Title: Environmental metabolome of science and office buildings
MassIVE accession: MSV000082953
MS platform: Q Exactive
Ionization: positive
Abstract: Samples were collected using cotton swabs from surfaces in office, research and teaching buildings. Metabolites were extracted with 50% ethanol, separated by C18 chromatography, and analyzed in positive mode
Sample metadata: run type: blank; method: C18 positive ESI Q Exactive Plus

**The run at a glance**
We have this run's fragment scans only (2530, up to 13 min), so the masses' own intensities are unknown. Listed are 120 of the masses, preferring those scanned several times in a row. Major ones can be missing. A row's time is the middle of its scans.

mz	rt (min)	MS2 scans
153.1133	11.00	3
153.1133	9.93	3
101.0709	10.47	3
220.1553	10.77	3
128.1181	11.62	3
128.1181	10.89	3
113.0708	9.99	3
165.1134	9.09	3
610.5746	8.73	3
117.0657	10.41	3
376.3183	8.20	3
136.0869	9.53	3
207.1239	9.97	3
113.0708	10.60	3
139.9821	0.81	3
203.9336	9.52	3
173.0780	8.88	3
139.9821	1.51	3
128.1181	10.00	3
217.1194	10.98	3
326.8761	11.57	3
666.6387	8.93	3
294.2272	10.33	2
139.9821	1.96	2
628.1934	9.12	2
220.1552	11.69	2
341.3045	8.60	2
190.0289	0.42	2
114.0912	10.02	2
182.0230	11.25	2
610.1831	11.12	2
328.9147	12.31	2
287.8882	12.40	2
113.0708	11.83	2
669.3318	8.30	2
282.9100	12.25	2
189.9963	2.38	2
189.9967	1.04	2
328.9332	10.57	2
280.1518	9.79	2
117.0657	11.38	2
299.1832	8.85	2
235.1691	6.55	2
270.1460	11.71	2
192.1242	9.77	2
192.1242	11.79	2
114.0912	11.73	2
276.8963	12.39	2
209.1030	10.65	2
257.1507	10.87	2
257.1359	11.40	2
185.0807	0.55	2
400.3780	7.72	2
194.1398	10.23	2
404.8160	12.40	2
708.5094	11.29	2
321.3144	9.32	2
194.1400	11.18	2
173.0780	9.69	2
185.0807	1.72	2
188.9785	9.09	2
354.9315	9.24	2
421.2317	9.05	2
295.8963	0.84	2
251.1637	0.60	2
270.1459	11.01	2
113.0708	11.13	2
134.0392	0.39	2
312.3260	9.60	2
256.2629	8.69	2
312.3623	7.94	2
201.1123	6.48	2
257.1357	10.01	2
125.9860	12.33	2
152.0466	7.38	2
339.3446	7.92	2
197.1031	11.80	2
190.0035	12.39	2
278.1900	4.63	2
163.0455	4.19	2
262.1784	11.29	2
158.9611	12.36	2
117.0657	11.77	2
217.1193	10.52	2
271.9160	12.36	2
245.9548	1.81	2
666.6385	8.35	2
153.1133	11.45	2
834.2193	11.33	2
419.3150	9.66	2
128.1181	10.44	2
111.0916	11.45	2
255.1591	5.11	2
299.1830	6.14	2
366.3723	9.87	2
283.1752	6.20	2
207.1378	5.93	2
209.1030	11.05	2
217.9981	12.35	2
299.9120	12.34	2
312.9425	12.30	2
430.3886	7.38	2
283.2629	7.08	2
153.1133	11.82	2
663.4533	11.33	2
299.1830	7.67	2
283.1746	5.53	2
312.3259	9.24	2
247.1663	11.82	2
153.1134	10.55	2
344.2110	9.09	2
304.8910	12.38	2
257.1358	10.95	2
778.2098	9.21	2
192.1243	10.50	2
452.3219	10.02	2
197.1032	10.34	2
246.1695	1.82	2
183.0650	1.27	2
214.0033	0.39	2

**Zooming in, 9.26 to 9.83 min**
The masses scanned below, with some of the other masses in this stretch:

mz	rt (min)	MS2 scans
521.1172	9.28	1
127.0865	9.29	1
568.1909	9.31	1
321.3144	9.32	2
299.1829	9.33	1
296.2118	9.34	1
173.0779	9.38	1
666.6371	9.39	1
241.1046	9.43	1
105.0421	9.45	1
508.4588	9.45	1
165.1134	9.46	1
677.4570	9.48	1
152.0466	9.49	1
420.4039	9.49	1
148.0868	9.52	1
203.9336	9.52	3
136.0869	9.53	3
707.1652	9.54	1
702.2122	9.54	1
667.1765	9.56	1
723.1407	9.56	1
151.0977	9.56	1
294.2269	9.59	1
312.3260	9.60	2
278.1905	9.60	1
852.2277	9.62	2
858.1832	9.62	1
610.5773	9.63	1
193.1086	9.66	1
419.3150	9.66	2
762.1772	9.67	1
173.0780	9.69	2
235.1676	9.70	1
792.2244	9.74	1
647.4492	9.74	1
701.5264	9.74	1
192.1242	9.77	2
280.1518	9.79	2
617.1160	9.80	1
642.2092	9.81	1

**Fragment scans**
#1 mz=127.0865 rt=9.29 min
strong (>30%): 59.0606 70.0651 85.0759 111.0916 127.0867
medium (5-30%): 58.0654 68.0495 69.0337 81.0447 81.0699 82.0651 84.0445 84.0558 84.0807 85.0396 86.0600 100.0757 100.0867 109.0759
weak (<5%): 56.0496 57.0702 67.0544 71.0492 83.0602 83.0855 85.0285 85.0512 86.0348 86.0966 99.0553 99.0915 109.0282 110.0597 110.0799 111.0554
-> The ion is C6H11N2O+. Confidence 1.00.
Peaks:
56.0496 C3H6N+ (loss of C3H5NO)
58.0654 C3H8N+ (loss of C3H3NO)
59.0606 C2H7N2+ (loss of C4H4O)
68.0495 C4H6N+ (loss of C2H5NO)
69.0337 C4H5O+ (loss of C2H6N2)
70.0651 C4H8N+ (loss of C2H3NO)
81.0447 C4H5N2+ (loss of C2H6O)
82.0651 C5H8N+ (loss of CH3NO)
83.0602 C4H7N2+ (loss of C2H4O)
84.0445 C4H6NO+ (loss of C2H5N)
84.0807 C5H10N+ (loss of HNCO)
85.0396 C3H5N2O+ (loss of C3H6)
85.0759 C4H9N2+ (loss of C2H2O)
86.0600 C4H8NO+ (loss of C2H3N)
99.0915 C5H11N2+ (loss of CO)
100.0757 C5H10NO+ (loss of HCN)
109.0759 C6H9N2+ (loss of H2O)
127.0867 C6H11N2O+ precursor

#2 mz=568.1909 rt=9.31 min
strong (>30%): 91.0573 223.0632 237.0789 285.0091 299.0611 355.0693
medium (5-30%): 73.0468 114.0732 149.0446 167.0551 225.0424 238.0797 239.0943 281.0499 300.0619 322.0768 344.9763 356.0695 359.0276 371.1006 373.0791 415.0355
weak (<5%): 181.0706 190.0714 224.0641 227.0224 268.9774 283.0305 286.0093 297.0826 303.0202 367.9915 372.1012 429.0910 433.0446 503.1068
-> Likely siloxane background ion. Confidence 0.95.

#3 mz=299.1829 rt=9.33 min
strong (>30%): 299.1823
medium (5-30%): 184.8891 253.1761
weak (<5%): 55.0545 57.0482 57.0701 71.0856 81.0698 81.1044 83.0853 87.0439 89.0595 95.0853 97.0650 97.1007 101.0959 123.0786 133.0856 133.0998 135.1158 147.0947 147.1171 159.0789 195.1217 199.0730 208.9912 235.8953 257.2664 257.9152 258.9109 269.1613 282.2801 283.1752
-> Tentative composition C14H28NaO5+. This ion alone may not settle the call. Confidence 0.67.
Peaks:
55.0545 C4H7+
57.0701 C4H9+
71.0856 C5H11+
81.0698 C6H9+
83.0853 C6H11+
87.0439 C4H7O2+
89.0595 C4H9O2+
95.0853 C7H11+
97.0650 C6H9O+
97.1007 C7H13+
101.0959 C6H13O+
123.0786 C6H12NaO+
133.0856 C6H13O3+
135.1158 C10H15+
147.1171 C11H15+
195.1217 C8H19O5+
253.1761 C13H26NaO3+ (loss of CH2O2)
299.1823 C14H28NaO5+ precursor

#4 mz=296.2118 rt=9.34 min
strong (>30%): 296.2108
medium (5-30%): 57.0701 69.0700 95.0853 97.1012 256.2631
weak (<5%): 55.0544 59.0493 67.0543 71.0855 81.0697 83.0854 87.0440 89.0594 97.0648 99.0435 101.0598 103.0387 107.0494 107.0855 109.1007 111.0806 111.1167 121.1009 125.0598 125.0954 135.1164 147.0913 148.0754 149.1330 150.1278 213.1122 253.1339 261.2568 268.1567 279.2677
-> Small ions: 150.1278 C10H16N+, 147.0913 C9H11N2+, 135.1164 C10H15+, 121.1009 C9H13+, 111.1167 C8H15+, 109.1007 C8H13+, 107.0855 C8H11+, 97.1012 C7H13+, 95.0853 C7H11+, 89.0594 C4H9O2+, 87.0440 C4H7O2+, 83.0854 C6H11+, 81.0697 C6H9+, 71.0855 C5H11+, 69.0700 C5H9+, 67.0543 C5H7+, 59.0493 C3H7O+, 57.0701 C4H9+, 55.0544 C4H7+. Formula: undetermined. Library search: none.

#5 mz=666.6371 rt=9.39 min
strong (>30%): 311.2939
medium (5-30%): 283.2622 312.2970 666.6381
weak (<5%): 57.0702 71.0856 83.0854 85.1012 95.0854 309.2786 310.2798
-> Tentative composition C42H84NO4+. Confidence 0.64.
Peaks:
283.2622 C18H35O2+
309.2786 C20H37O2+
311.2939 C20H39O2+
666.6381 C42H84NO4+ precursor

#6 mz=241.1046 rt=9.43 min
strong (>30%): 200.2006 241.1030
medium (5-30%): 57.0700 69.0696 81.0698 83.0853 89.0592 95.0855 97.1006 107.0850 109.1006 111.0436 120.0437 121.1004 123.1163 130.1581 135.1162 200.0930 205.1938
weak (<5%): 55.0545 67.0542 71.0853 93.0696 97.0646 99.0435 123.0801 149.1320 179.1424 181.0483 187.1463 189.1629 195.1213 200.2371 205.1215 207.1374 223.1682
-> Tentative composition C10H18NaO5+. Confidence 0.73.
Peaks:
55.0545 C4H7+
57.0700 C4H9+
67.0542 C5H7+
69.0696 C5H9+
71.0853 C5H11+
81.0698 C6H9+
83.0853 C6H11+
89.0592 C4H9O2+
93.0696 C7H9+
95.0855 C7H11+
97.0646 C6H9O+
97.1006 C7H13+
99.0435 C5H7O2+
107.0850 C8H11+
109.1006 C8H13+
111.0436 C6H7O2+
121.1004 C9H13+
123.0801 C8H11O+
123.1163 C9H15+
241.1030 C10H18NaO5+ precursor

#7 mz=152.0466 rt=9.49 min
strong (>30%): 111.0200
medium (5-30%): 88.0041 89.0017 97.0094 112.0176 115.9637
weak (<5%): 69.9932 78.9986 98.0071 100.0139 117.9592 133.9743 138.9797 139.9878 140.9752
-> Ranked ion formulas (unconfirmed): C9H7NNa+, score 0.08. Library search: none.

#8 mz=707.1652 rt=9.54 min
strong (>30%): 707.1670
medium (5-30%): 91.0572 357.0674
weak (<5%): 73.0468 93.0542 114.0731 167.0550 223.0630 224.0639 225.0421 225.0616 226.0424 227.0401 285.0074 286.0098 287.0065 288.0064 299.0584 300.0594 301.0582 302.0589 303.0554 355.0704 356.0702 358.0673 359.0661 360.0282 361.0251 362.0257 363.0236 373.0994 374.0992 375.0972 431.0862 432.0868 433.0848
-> Small ions: 93.0542 C3H9O3+. Formula: undetermined. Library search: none.

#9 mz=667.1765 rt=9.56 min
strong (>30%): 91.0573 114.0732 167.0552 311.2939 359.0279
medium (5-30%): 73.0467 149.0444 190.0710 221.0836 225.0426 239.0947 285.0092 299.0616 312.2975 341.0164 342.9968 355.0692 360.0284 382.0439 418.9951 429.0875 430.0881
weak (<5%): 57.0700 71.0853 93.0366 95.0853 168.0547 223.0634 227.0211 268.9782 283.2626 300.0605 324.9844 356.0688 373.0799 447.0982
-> Likely siloxane background ion. Confidence 0.95.

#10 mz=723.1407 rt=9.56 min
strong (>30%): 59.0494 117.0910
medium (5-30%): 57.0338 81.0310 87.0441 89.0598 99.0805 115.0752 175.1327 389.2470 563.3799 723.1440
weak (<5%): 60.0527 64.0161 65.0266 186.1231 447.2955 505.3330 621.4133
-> Small ions: 117.0910 C6H13O2+, 115.0752 C6H11O2+, 99.0805 C6H11O+, 89.0598 C4H9O2+, 87.0441 C4H7O2+, 59.0494 C3H7O+, 57.0338 C3H5O+. Formula: undetermined. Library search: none.

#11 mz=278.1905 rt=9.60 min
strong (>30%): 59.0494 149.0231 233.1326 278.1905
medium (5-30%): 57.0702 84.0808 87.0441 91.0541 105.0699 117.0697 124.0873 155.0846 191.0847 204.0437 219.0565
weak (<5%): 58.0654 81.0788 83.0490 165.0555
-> The ion is C20H24N+.

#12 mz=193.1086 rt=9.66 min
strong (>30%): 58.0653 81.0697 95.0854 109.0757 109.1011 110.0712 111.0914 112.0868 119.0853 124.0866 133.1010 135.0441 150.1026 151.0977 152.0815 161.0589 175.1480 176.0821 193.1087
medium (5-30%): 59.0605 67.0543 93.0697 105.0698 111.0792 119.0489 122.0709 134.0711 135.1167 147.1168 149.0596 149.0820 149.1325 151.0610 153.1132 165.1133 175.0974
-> Tentative composition C9H13N4O+. Confidence 0.63.
Peaks:
58.0653 C3H8N+
59.0605 C2H7N2+
67.0543 C5H7+
81.0697 C6H9+
93.0697 C7H9+
95.0854 C7H11+ (loss of C2H2N4O)
109.0757 C6H9N2+ (loss of C3H4N2O)
110.0712 C5H8N3+ (loss of C4H5NO)
111.0914 C6H11N2+ (loss of C3H2N2O)
112.0868 C5H10N3+ (loss of C4H3NO)
122.0709 C6H8N3+ (loss of C3H5NO)
124.0866 C6H10N3+ (loss of C3H3NO)
134.0711 C7H8N3+ (loss of C2H5NO)
149.0820 C7H9N4+ (loss of C2H4O)
150.1026 C8H12N3+ (loss of HNCO)
151.0610 C6H7N4O+ (loss of C3H6)
151.0977 C7H11N4+ (loss of C2H2O)
152.0815 C7H10N3O+ (loss of C2H3N)
161.0589 C8H7N3O+•
165.1133 C8H13N4+ (loss of CO)
175.0974 C9H11N4+ (loss of H2O)
176.0821 C9H10N3O+ (loss of NH3)
193.1087 C9H13N4O+ precursor

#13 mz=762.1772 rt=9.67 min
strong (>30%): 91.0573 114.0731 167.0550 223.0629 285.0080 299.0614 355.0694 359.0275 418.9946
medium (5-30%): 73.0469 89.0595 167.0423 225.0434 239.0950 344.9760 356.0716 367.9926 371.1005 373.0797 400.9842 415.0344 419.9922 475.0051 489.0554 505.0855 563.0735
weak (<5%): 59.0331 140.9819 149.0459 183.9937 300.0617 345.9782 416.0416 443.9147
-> Likely siloxane background ion. Confidence 0.95.

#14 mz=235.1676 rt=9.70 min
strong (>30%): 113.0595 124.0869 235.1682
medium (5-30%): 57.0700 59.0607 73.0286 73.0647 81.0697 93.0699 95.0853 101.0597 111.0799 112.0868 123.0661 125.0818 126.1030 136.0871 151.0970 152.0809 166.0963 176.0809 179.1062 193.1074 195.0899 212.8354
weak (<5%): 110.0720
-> Losses from the precursor: C4H8 to 179.1062. Small ions: 136.0871 C7H10N3+, 125.0818 C5H9N4+, 124.0869 C6H10N3+, 123.0661 C5H7N4+, 113.0595 C6H9O2+, 112.0868 C5H10N3+, 111.0799 C7H11O+, 101.0597 C5H9O2+, 95.0853 C7H11+, 93.0699 C7H9+, 81.0697 C6H9+, 73.0647 C4H9O+, 73.0286 C3H5O2+, 59.0607 C2H7N2+, 57.0700 C4H9+. Formula: undetermined. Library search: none.

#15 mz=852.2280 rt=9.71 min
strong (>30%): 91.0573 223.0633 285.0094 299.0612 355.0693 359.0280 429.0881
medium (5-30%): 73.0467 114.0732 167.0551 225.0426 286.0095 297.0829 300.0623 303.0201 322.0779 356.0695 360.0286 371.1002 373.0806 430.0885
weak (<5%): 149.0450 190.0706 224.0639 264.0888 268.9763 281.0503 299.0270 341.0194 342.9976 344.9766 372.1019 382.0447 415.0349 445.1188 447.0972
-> Likely siloxane background ion. Confidence 0.95.

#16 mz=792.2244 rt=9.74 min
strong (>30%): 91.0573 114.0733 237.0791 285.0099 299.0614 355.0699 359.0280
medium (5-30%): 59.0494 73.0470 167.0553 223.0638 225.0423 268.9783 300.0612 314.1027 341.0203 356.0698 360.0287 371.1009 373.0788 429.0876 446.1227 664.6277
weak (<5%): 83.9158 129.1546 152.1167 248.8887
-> Likely siloxane background ion. Confidence 0.95.

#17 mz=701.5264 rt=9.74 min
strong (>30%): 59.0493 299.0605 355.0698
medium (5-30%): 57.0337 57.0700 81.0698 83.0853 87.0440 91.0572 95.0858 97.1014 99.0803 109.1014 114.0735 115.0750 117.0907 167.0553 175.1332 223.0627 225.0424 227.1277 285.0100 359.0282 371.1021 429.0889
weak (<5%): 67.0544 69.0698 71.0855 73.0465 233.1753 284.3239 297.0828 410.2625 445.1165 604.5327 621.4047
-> Small ions: 117.0907 C6H13O2+, 115.0750 C6H11O2+, 109.1014 C8H13+, 99.0803 C6H11O+, 97.1014 C7H13+, 95.0858 C7H11+, 87.0440 C4H7O2+, 83.0853 C6H11+, 81.0698 C6H9+, 59.0493 C3H7O+, 57.0700 C4H9+, 57.0337 C3H5O+. Formula: undetermined. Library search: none.

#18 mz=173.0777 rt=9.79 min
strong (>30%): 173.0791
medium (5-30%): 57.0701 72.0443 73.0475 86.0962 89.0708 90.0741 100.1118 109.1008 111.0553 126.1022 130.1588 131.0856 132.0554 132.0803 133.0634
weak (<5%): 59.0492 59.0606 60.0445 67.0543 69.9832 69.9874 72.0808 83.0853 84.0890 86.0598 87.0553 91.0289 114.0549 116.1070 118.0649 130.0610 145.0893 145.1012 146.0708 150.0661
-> Small ions: 114.0549 C5H8NO2+, 111.0553 C5H7N2O+, 91.0289 C5H3N2+, 59.0492 C3H7O+, 57.0701 C4H9+. Formula: undetermined. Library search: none.

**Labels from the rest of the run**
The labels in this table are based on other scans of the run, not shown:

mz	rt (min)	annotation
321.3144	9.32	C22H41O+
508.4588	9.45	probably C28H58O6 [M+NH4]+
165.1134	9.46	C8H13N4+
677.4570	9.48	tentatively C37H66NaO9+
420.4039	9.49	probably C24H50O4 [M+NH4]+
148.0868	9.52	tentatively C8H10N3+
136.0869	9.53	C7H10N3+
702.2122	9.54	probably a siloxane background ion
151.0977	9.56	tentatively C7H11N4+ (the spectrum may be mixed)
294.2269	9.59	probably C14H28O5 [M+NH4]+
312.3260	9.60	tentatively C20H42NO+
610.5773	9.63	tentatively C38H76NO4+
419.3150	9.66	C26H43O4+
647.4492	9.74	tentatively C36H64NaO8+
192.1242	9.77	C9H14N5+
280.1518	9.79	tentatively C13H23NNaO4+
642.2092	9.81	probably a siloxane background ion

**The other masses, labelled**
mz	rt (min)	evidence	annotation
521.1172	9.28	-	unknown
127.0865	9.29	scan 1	C6H11N2O+
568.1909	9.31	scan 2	probably a siloxane background ion
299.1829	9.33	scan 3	tentatively C14H28NaO5+
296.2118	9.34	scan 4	unknown
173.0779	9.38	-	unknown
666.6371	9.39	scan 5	tentatively C42H84NO4+
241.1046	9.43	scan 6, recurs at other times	tentatively C10H18NaO5+ (perhaps background, or a peak's tail)
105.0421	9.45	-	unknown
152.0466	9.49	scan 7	unknown
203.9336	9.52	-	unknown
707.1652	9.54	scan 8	unknown
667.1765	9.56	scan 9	probably a siloxane background ion
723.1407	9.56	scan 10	unknown
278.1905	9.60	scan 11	probably C20H24N+
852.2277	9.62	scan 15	probably a siloxane background ion
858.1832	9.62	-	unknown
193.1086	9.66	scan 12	tentatively C9H13N4O+
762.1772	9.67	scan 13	probably a siloxane background ion
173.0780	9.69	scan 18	unknown
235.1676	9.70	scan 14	unknown
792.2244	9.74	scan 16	probably a siloxane background ion
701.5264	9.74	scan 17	unknown
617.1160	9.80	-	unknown